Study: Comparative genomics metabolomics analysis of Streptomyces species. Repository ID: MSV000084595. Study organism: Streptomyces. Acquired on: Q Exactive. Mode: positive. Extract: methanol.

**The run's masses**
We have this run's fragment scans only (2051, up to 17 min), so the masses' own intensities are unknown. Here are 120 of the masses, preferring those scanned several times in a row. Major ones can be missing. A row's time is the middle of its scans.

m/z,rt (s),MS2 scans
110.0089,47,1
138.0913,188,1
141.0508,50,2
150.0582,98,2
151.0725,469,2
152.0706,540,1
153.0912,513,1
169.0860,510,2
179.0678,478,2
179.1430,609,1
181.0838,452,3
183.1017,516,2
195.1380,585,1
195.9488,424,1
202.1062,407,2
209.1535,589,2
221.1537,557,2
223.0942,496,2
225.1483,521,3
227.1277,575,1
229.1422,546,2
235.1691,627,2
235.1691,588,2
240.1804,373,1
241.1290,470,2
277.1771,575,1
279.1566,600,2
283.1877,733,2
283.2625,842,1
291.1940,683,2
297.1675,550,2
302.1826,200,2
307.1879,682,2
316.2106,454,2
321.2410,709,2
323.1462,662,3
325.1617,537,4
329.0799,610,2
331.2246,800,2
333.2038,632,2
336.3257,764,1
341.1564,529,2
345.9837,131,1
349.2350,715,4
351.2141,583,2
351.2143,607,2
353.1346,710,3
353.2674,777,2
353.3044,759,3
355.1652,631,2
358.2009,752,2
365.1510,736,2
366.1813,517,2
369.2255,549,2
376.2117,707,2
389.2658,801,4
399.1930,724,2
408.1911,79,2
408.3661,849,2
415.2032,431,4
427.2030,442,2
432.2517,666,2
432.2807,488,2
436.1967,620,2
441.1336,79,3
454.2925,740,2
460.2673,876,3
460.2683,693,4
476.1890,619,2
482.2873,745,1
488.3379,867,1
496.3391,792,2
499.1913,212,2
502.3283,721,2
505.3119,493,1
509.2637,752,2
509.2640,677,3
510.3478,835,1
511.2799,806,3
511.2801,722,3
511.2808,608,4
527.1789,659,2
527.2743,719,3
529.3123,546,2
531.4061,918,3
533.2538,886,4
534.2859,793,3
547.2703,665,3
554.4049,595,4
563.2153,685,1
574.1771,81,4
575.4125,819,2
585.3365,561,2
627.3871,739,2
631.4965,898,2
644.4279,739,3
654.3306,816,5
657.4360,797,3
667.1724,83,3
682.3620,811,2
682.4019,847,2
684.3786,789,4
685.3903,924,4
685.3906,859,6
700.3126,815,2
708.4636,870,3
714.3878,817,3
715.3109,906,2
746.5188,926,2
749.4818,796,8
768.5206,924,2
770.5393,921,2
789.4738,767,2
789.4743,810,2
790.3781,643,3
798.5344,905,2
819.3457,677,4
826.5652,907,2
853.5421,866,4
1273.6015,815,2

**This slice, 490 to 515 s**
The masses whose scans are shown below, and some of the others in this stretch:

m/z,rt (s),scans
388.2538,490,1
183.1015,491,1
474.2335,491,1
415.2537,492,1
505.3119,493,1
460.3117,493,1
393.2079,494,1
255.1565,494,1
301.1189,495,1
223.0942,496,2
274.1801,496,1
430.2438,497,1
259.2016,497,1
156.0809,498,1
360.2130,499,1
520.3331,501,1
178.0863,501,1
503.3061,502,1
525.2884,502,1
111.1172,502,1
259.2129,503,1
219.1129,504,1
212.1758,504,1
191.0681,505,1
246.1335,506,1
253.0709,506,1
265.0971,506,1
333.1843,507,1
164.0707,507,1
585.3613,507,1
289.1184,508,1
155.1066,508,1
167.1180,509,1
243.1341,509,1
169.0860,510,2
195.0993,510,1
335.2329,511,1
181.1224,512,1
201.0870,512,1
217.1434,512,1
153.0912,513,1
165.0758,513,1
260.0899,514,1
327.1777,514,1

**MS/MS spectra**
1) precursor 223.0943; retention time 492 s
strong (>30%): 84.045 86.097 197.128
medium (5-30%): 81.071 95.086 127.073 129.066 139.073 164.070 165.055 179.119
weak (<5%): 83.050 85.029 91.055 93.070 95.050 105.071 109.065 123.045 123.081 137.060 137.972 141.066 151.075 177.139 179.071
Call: Small ions: 129.066 C5H9N2O2+, 95.086 C7H11+, 86.097 C5H12N+, 84.045 C4H6NO+. Possible markers: 86.097 (leucine or isoleucine immonium), 84.045 (glutamate or glutamine fragment).

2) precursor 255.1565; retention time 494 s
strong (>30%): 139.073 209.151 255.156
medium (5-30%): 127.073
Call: Losses from the precursor: CH2O2 to 209.151.

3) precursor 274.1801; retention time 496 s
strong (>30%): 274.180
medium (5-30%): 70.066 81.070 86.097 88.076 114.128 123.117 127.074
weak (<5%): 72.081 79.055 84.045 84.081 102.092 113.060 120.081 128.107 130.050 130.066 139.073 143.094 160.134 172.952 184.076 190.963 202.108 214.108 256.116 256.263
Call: Candidate ion formulas, none certain: C17H24NO2+, score 0.53. The first would be C17H23NO2 as [M+H]+. Assuming C17H24NO2+: fragment formulas: 160.134 C8H18NO2+, 130.066 C9H8N+, 128.107 C7H14NO+, 123.117 C9H15+, 120.081 C8H10N+, 114.128 C7H16N+, 113.060 C6H9O2+, 102.092 C5H12NO+, 88.076 C4H10NO+, 86.097 C5H12N+, 84.081 C5H10N+, 84.045 C4H6NO+, 81.070 C6H9+, 79.055 C6H7+, 72.081 C4H10N+, 70.066 C4H8N+.

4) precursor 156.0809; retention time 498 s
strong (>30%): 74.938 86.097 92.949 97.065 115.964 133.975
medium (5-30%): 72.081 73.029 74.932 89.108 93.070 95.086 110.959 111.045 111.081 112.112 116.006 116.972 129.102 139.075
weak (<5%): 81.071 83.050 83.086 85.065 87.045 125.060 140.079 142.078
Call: Unassigned.

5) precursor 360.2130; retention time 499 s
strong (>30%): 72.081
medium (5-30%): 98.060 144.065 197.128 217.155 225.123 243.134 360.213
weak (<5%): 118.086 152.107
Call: Tentatively CC(C)C(NC(=O)C(NC(=O)CCCC(N)C(=O)O)C(C)C)C(=O)O or a related isomer (C16H29N3O6, [M+H]+). Class: Carboxylic acids and derivatives.
Structure candidates for C16H29N3O6 [M+H]+, most likely first: CC(C)C(NC(=O)C(NC(=O)CCCC(N)C(=O)O)C(C)C)C(=O)O 0.39; not listed 0.61
Annotated peaks: m/z 360.213 precursor; m/z 243.134 C11H19N2O4+; m/z 225.123 C11H17N2O3+; m/z 217.155 C10H21N2O3+; m/z 197.128 C10H17N2O2+; m/z 152.107 C9H14NO+; m/z 144.065 C6H10NO3+; m/z 98.060 C5H8NO+; m/z 72.081 C4H10N+

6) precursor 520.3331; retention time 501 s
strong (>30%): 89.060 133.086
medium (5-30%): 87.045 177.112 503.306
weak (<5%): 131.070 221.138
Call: C22H46O12, seen as [M+NH4]+. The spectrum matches undecaethylene glycol, OCCOCCOCCOCCOCCOCCOCCOCCOCCOCCOCCO (MSI level 2). Belongs to Organooxygen compounds.
Annotated peaks: m/z 503.306 C22H47O12+ loss of NH3; m/z 221.138 C10H21O5+; m/z 177.112 C8H17O4+; m/z 133.086 C6H13O3+; m/z 131.070 C6H11O3+; m/z 89.060 C4H9O2+; m/z 87.045 C4H7O2+

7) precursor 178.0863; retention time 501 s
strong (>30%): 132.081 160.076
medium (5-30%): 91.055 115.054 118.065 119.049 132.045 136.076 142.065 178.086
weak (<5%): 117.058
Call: The ion is C10H12NO2+.
Annotated peaks: m/z 178.086 precursor; m/z 160.076 C10H10NO+ loss of H2O; m/z 142.065 C10H8N+ loss of 2 H2O; m/z 136.076 C8H10NO+ loss of C2H2O; m/z 132.081 C9H10N+ loss of CH2O2; m/z 132.045 C8H6NO+ loss of C2H6O; m/z 119.049 C8H7O+ loss of C2H5NO; m/z 118.065 C8H8N+ loss of C2H4O2; m/z 115.054 C9H7+ loss of CH5NO2; m/z 91.055 C7H7+ loss of C3H5NO2

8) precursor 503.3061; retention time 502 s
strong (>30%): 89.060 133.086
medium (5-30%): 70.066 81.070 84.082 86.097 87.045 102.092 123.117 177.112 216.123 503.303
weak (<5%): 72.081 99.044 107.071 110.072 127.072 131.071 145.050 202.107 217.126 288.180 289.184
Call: Comes out with scan 6, and the two masses fit one molecule, C22H46O12, as [M+NH4]+ there and [M+H]+ here. Tentatively undecaethylene glycol, OCCOCCOCCOCCOCCOCCOCCOCCOCCOCCOCCO (C22H46O12, [M+H]+).
Structure candidates for C22H46O12 [M+H]+, most likely first: undecaethylene glycol, OCCOCCOCCOCCOCCOCCOCCOCCOCCOCCOCCO 0.63; not listed 0.37
Annotated peaks: m/z 503.303 precursor; m/z 177.112 C8H17O4+; m/z 145.050 C6H9O4+; m/z 133.086 C6H13O3+; m/z 123.117 C9H15+; m/z 107.071 C4H11O3+; m/z 99.044 C5H7O2+; m/z 89.060 C4H9O2+; m/z 87.045 C4H7O2+; m/z 81.070 C6H9+

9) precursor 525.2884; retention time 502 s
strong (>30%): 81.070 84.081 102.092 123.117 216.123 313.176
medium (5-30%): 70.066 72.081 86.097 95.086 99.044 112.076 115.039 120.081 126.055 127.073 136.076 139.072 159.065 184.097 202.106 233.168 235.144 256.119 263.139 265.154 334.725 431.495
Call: Comes out with scan 6, and together they fit one molecule, C22H46O12, as [M+NH4]+ there and [M+Na]+ here. From this scan alone: Small ions: 136.076 C8H10NO+, 123.117 C9H15+, 120.081 C8H10N+, 115.039 C5H7O3+, 112.076 C6H10NO+, 102.092 C5H12NO+, 99.044 C5H7O2+, 86.097 C5H12N+, 84.081 C5H10N+, 81.070 C6H9+, 72.081 C4H10N+, 70.066 C4H8N+. Possible markers: 136.076 (tyrosine immonium), 120.081 (phenylalanine immonium), 86.097 (leucine or isoleucine immonium).

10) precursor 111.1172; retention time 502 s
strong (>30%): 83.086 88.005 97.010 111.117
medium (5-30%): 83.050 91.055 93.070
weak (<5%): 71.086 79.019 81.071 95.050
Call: Tentative composition C8H15+.

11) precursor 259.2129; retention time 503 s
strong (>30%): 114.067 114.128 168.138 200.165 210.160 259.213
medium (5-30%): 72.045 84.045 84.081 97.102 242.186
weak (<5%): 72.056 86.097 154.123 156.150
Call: C12H27N4O2+; most likely C12H26N4O2 as [M+H]+. No structure assigned. Class: Carboxylic acids and derivatives.
Annotated peaks: m/z 259.213 precursor; m/z 242.186 C12H24N3O2+ loss of NH3; m/z 210.160 C11H20N3O+; m/z 200.165 C11H22NO2+ loss of CH5N3; m/z 168.138 C10H18NO+ loss of C2H9N3O; m/z 156.150 C8H18N3+; m/z 114.128 C7H16N+; m/z 114.067 C4H8N3O+; m/z 97.102 C7H13+; m/z 84.081 C5H10N+; m/z 84.045 C4H6NO+; m/z 72.045 C3H6NO+

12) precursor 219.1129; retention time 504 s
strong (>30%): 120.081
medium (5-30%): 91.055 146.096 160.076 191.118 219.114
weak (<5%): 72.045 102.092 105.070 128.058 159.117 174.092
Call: C12H15N2O2+; most likely C12H14N2O2 as [M+H]+. No structure assigned. Class: Carboxylic acids and derivatives.
Structure candidates for C12H14N2O2 [M+H]+, most likely first: Cyclo(L-Phe-Ala), CC1NC(=O)C(Cc2ccccc2)NC1=O 0.11; not listed 0.89
Annotated peaks: m/z 219.114 precursor; m/z 191.118 C11H15N2O+ loss of CO; m/z 174.092 C11H12NO+ loss of CH3NO; m/z 160.076 C10H10NO+ loss of C2H5NO; m/z 146.096 C10H12N+ loss of C2H3NO2; m/z 120.081 C8H10N+ loss of C4H5NO2; m/z 91.055 C7H7+

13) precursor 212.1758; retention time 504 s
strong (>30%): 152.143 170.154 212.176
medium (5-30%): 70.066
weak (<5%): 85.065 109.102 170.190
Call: C11H22N3O+; most likely C11H21N3O as [M+H]+. No structure assigned.
Annotated peaks: m/z 212.176 precursor; m/z 170.154 C10H20NO+ loss of CH2N2; m/z 152.143 C10H18N+ loss of CH4N2O; m/z 85.065 C5H9O+; m/z 70.066 C4H8N+

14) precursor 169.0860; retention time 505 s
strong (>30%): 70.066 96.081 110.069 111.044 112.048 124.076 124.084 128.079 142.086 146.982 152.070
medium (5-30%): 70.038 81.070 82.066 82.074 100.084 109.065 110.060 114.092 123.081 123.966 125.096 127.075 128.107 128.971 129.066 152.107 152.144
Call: Losses from the precursor: C2H2O to 127.075, CO2 to 125.096, CH2O2 to 123.081, C2H4O2 to 109.065. Small ions: 129.066 C5H9N2O2+, 127.075 C7H11O2+, 125.096 C8H13O+, 124.076 C7H10NO+, 123.081 C8H11O+, 111.044 C6H7O2+, 110.060 C6H8NO+, 109.065 C7H9O+, 96.081 C6H10N+, 81.070 C6H9+.

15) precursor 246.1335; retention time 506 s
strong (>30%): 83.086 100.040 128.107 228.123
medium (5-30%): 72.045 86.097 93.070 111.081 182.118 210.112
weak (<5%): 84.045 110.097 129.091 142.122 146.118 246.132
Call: C11H20NO5+; most likely C11H19NO5 as [M+H]+. No structure assigned. Class: Fatty Acyls.
Structure candidates for C11H19NO5 [M+H]+, most likely first: O=C(O)CCCCCCNC(=O)CCC(=O)O (in silico) 0.14; 6-(3-carboxypropanoylamino)-2-methylhexanoic acid, CC(CCCCNC(=O)CCC(=O)O)C(=O)O 0.05; not listed 0.81
Annotated peaks: m/z 246.132 precursor; m/z 228.123 C11H18NO4+ loss of H2O; m/z 210.112 C11H16NO3+ loss of 2 H2O; m/z 182.118 C10H16NO2+ loss of CH2O2 + H2O; m/z 146.118 C7H16NO2+; m/z 129.091 C7H13O2+; m/z 128.107 C7H14NO+; m/z 111.081 C7H11O+; m/z 110.097 C7H12N+; m/z 100.040 C4H6NO2+; m/z 93.070 C7H9+; m/z 86.097 C5H12N+; m/z 83.086 C6H11+; m/z 72.045 C3H6NO+

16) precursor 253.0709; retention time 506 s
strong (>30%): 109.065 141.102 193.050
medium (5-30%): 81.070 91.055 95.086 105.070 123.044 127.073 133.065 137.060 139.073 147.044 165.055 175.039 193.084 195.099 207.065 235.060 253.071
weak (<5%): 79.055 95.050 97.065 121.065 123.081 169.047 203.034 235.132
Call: C12H13O6+; most likely C12H12O6 as [M+H]+. No structure assigned.
Annotated peaks: m/z 253.071 precursor; m/z 235.060 C12H11O5+ loss of H2O; m/z 207.065 C11H11O4+ loss of CH2O2; m/z 203.034 C11H7O4+; m/z 193.050 C10H9O4+ loss of C2H4O2; m/z 175.039 C10H7O3+ loss of C2H6O3; m/z 165.055 C9H9O3+ loss of C3H4O3; m/z 147.044 C9H7O2+; m/z 137.060 C8H9O2+; m/z 133.065 C9H9O+; m/z 123.081 C8H11O+; m/z 123.044 C7H7O2+; m/z 121.065 C8H9O+; m/z 109.065 C7H9O+; m/z 105.070 C8H9+; m/z 97.065 C6H9O+; m/z 95.050 C6H7O+; m/z 91.055 C7H7+; m/z 81.070 C6H9+; m/z 79.055 C6H7+

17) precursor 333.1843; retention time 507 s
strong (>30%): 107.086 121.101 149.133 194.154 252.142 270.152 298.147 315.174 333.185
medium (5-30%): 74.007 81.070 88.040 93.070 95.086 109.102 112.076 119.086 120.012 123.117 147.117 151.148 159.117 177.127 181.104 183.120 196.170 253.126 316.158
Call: C15H29N2O4S+; most likely C15H28N2O4S as [M+H]+. No structure assigned. Class: Carboxylic acids and derivatives.
Annotated peaks: m/z 333.185 precursor; m/z 316.158 C15H26NO4S+ loss of NH3; m/z 315.174 C15H27N2O3S+ loss of H2O; m/z 298.147 C15H24NO3S+ loss of H2O + NH3; m/z 270.152 C14H24NO2S+ loss of CH5NO2; m/z 253.126 C14H21O2S+; m/z 252.142 C14H22NOS+; m/z 196.170 C12H22NO+; m/z 194.154 C12H20NO+; m/z 183.120 C11H19S+; m/z 181.104 C11H17S+; m/z 177.127 C12H17O+; m/z 159.117 C12H15+; m/z 151.148 C11H19+; m/z 149.133 C11H17+; m/z 147.117 C11H15+; m/z 123.117 C9H15+; m/z 121.101 C9H13+; m/z 120.012 C3H6NO2S+; m/z 119.086 C9H11+; m/z 112.076 C6H10NO+; m/z 109.102 C8H13+; m/z 107.086 C8H11+; m/z 95.086 C7H11+; m/z 93.070 C7H9+; m/z 88.040 C3H6NO2+; m/z 81.070 C6H9+; m/z 74.007 C2H4NS+

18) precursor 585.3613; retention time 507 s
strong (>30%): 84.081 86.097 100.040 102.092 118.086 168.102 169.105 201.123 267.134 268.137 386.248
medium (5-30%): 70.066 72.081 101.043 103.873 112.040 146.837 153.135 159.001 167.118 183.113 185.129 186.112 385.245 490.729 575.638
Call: [M+H]+ of C27H48N6O8. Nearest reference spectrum dehydroxynocardamine, O=C1CCC(=O)NCCCCCN(O)C(=O)CCC(=O)NCCCCCN(O)C(=O)CCC(=O)NCCCCCN1; the fit is partial, so an isomer is as likely. Class: Phenylpropanoids and polyketides / Macrolactams.
Annotated peaks: m/z 385.245 C18H33N4O5+; m/z 267.134 C13H19N2O4+; m/z 201.123 C9H17N2O3+; m/z 186.112 C9H16NO3+; m/z 185.129 C9H17N2O2+; m/z 183.113 C9H15N2O2+; m/z 168.102 C9H14NO2+; m/z 167.118 C9H15N2O+; m/z 112.040 C5H6NO2+; m/z 102.092 C5H12NO+; m/z 100.040 C4H6NO2+; m/z 86.097 C5H12N+; m/z 84.081 C5H10N+

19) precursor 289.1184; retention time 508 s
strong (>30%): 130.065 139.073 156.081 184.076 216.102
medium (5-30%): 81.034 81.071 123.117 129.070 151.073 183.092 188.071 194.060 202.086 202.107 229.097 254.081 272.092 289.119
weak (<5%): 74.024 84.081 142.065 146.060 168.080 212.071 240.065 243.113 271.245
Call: Level 4: C15H16N2O4 | [M+H]+.
Annotated peaks: m/z 289.119 precursor; m/z 272.092 C15H14NO4+ loss of NH3; m/z 254.081 C15H12NO3+ loss of H2O + NH3; m/z 243.113 C14H15N2O2+ loss of CH2O2; m/z 229.097 C13H13N2O2+ loss of C2H4O2; m/z 216.102 C13H14NO2+ loss of C2H3NO2; m/z 212.071 C13H10NO2+ loss of C2H7NO2; m/z 202.086 C12H12NO2+ loss of C3H5NO2; m/z 194.060 C13H8NO+; m/z 188.071 C11H10NO2+; m/z 184.076 C12H10NO+; m/z 183.092 C12H11N2+; m/z 168.080 C12H10N+; m/z 156.081 C11H10N+; m/z 146.060 C9H8NO+; m/z 142.065 C10H8N+; m/z 139.073 C3H11N2O4+; m/z 130.065 C9H8N+; m/z 129.070 C10H9+; m/z 84.081 C5H10N+; m/z 81.071 C6H9+; m/z 81.034 C5H5O+; m/z 74.024 C2H4NO2+

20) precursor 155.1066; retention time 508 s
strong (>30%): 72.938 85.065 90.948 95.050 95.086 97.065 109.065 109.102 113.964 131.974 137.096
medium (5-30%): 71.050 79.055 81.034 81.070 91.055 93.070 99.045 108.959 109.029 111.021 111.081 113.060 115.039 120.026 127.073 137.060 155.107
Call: The ion is C9H15O2+. Possibly formed in the source.
Annotated peaks: m/z 155.107 precursor; m/z 137.096 C9H13O+ loss of H2O; m/z 113.060 C6H9O2+ loss of C3H6; m/z 111.081 C7H11O+ loss of C2H4O; m/z 109.102 C8H13+ loss of CH2O2; m/z 109.065 C7H9O+ loss of C2H6O; m/z 99.045 C5H7O2+ loss of C4H8; m/z 97.065 C6H9O+ loss of C3H6O; m/z 95.086 C7H11+ loss of C2H4O2; m/z 95.050 C6H7O+ loss of C3H8O; m/z 93.070 C7H9+ loss of C2H6O2; m/z 91.055 C7H7+; m/z 85.065 C5H9O+ loss of C4H6O; m/z 81.070 C6H9+ loss of C3H6O2; m/z 81.034 C5H5O+ loss of C4H10O; m/z 79.055 C6H7+ loss of C3H8O2; m/z 71.050 C4H7O+ loss of C5H8O

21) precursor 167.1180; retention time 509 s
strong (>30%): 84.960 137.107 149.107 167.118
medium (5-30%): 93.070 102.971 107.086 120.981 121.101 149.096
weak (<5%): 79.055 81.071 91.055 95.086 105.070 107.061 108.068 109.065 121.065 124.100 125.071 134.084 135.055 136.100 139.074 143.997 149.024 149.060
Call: The ion is C9H15N2O+.
Annotated peaks: m/z 167.118 precursor; m/z 149.107 C9H13N2+ loss of H2O; m/z 137.107 C8H13N2+ loss of CH2O; m/z 125.071 C6H9N2O+ loss of C3H6; m/z 121.065 C8H9O+ loss of CH6N2; m/z 109.065 C7H9O+ loss of C2H6N2; m/z 107.086 C8H11+ loss of CH4N2O; m/z 107.061 C6H7N2+ loss of C3H8O; m/z 105.070 C8H9+ loss of CH6N2O; m/z 93.070 C7H9+ loss of C2H6N2O; m/z 91.055 C7H7+ loss of C2H8N2O; m/z 81.071 C6H9+ loss of C3H6N2O; m/z 79.055 C6H7+ loss of C3H8N2O

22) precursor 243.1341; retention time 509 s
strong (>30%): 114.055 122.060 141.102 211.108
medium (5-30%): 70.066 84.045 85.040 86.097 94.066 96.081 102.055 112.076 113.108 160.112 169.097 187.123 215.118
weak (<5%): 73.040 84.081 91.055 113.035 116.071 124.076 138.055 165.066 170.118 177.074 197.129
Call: C11H19N2O4+; most likely C11H18N2O4 as [M+H]+. No structure assigned.
Annotated peaks: m/z 211.108 C10H15N2O3+ loss of CH4O; m/z 169.097 C8H13N2O2+ loss of C3H6O2; m/z 141.102 C7H13N2O+; m/z 138.055 C7H8NO2+; m/z 122.060 C7H8NO+; m/z 114.055 C5H8NO2+; m/z 113.108 C6H13N2+; m/z 112.076 C6H10NO+; m/z 102.055 C4H8NO2+; m/z 96.081 C6H10N+; m/z 94.066 C6H8N+; m/z 86.097 C5H12N+; m/z 85.040 C3H5N2O+; m/z 84.045 C4H6NO+; m/z 70.066 C4H8N+

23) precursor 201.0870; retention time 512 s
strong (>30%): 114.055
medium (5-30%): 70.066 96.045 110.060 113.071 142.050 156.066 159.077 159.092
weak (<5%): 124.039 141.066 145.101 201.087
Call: The ion is C8H13N2O4+. Class: Carboxylic acids and derivatives.
Annotated peaks: m/z 201.087 precursor; m/z 159.077 C6H11N2O3+ loss of C2H2O; m/z 156.066 C7H10NO3+ loss of CH3NO; m/z 142.050 C6H8NO3+ loss of C2H5NO; m/z 141.066 C6H9N2O2+ loss of C2H4O2; m/z 114.055 C5H8NO2+ loss of C3H5NO2; m/z 113.071 C5H9N2O+ loss of C3H4O3; m/z 110.060 C6H8NO+ loss of C2H5NO3; m/z 96.045 C5H6NO+; m/z 70.066 C4H8N+

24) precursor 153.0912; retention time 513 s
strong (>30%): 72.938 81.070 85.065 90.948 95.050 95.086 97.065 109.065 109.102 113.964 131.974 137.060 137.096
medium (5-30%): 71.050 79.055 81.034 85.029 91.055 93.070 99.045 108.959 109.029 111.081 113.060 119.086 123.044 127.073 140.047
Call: The ion is C9H13O2+.
Annotated peaks: m/z 137.060 C8H9O2+ loss of CH4; m/z 123.044 C7H7O2+ loss of C2H6; m/z 113.060 C6H9O2+ loss of C3H4; m/z 111.081 C7H11O+ loss of C2H2O; m/z 109.102 C8H13+ loss of CO2; m/z 109.065 C7H9O+ loss of C2H4O; m/z 109.029 C6H5O2+ loss of C3H8; m/z 99.045 C5H7O2+ loss of C4H6; m/z 97.065 C6H9O+ loss of C3H4O; m/z 95.086 C7H11+ loss of C2H2O2; m/z 95.050 C6H7O+ loss of C3H6O; m/z 93.070 C7H9+ loss of C2H4O2; m/z 91.055 C7H7+ loss of C2H6O2; m/z 85.065 C5H9O+ loss of C4H4O; m/z 85.029 C4H5O2+ loss of C5H8; m/z 81.070 C6H9+ loss of C3H4O2; m/z 81.034 C5H5O+ loss of C4H8O; m/z 79.055 C6H7+ loss of C3H6O2; m/z 71.050 C4H7O+ loss of C5H6O

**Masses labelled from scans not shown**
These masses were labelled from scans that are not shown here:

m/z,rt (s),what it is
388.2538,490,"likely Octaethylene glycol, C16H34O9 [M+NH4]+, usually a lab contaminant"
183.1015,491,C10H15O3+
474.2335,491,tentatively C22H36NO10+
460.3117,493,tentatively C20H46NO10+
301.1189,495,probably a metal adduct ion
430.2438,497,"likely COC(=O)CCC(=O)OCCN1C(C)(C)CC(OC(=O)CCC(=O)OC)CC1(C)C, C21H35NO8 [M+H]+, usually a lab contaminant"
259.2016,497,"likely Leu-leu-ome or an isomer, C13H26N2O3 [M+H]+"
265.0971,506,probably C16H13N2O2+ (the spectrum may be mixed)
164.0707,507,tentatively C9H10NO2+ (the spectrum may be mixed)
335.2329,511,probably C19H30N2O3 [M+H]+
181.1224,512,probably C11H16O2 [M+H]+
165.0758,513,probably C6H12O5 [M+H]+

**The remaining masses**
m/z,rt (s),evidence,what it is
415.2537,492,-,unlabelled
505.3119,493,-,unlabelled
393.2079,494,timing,"probably [M+Na]+ of the molecule that gives 388.2538 (likely Octaethylene glycol), usually a lab contaminant"
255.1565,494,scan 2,unlabelled
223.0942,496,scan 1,unlabelled
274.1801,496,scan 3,unlabelled
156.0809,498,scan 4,unlabelled
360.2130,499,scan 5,"tentatively CC(C)C(NC(=O)C(NC(=O)CCCC(N)C(=O)O)C(C)C)C(=O)O or an isomer, C16H29N3O6 [M+H]+"
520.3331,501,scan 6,"putatively undecaethylene glycol, C22H46O12 [M+NH4]+, usually a lab contaminant"
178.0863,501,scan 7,C10H12NO2+
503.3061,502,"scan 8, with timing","probably [M+H]+ of the molecule that gives 520.3331 (putatively undecaethylene glycol), usually a lab contaminant"
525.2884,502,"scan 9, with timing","probably [M+Na]+ of the molecule that gives 520.3331 (putatively undecaethylene glycol), usually a lab contaminant"
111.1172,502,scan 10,tentatively C8H15+
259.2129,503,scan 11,probably C12H26N4O2 [M+H]+
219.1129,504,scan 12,probably C12H14N2O2 [M+H]+
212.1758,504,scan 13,probably C11H21N3O [M+H]+
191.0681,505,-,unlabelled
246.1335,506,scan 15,probably C11H19NO5 [M+H]+
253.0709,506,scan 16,probably C12H12O6 [M+H]+
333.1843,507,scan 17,probably C15H28N2O4S [M+H]+
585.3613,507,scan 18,"tentatively dehydroxynocardamine or an isomer, C27H48N6O8 [M+H]+"
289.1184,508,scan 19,probably C15H16N2O4 [M+H]+
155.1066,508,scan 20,C9H15O2+
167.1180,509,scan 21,C9H15N2O+
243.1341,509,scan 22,probably C11H18N2O4 [M+H]+
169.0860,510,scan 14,unlabelled
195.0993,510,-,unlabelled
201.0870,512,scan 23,C8H13N2O4+
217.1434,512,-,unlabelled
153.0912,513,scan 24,C9H13O2+
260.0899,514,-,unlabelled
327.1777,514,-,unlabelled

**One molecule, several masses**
- At 490 s, 2 masses probably come from one molecule, likely Octaethylene glycol (C16H34O9), usually a lab contaminant: 388.2538 [M+NH4]+ and 393.2079 [M+Na]+.
- At 501 s, 3 masses probably come from one molecule, putatively undecaethylene glycol (C22H46O12), usually a lab contaminant: 520.3331 [M+NH4]+, 503.3061 [M+H]+ and 525.2884 [M+Na]+.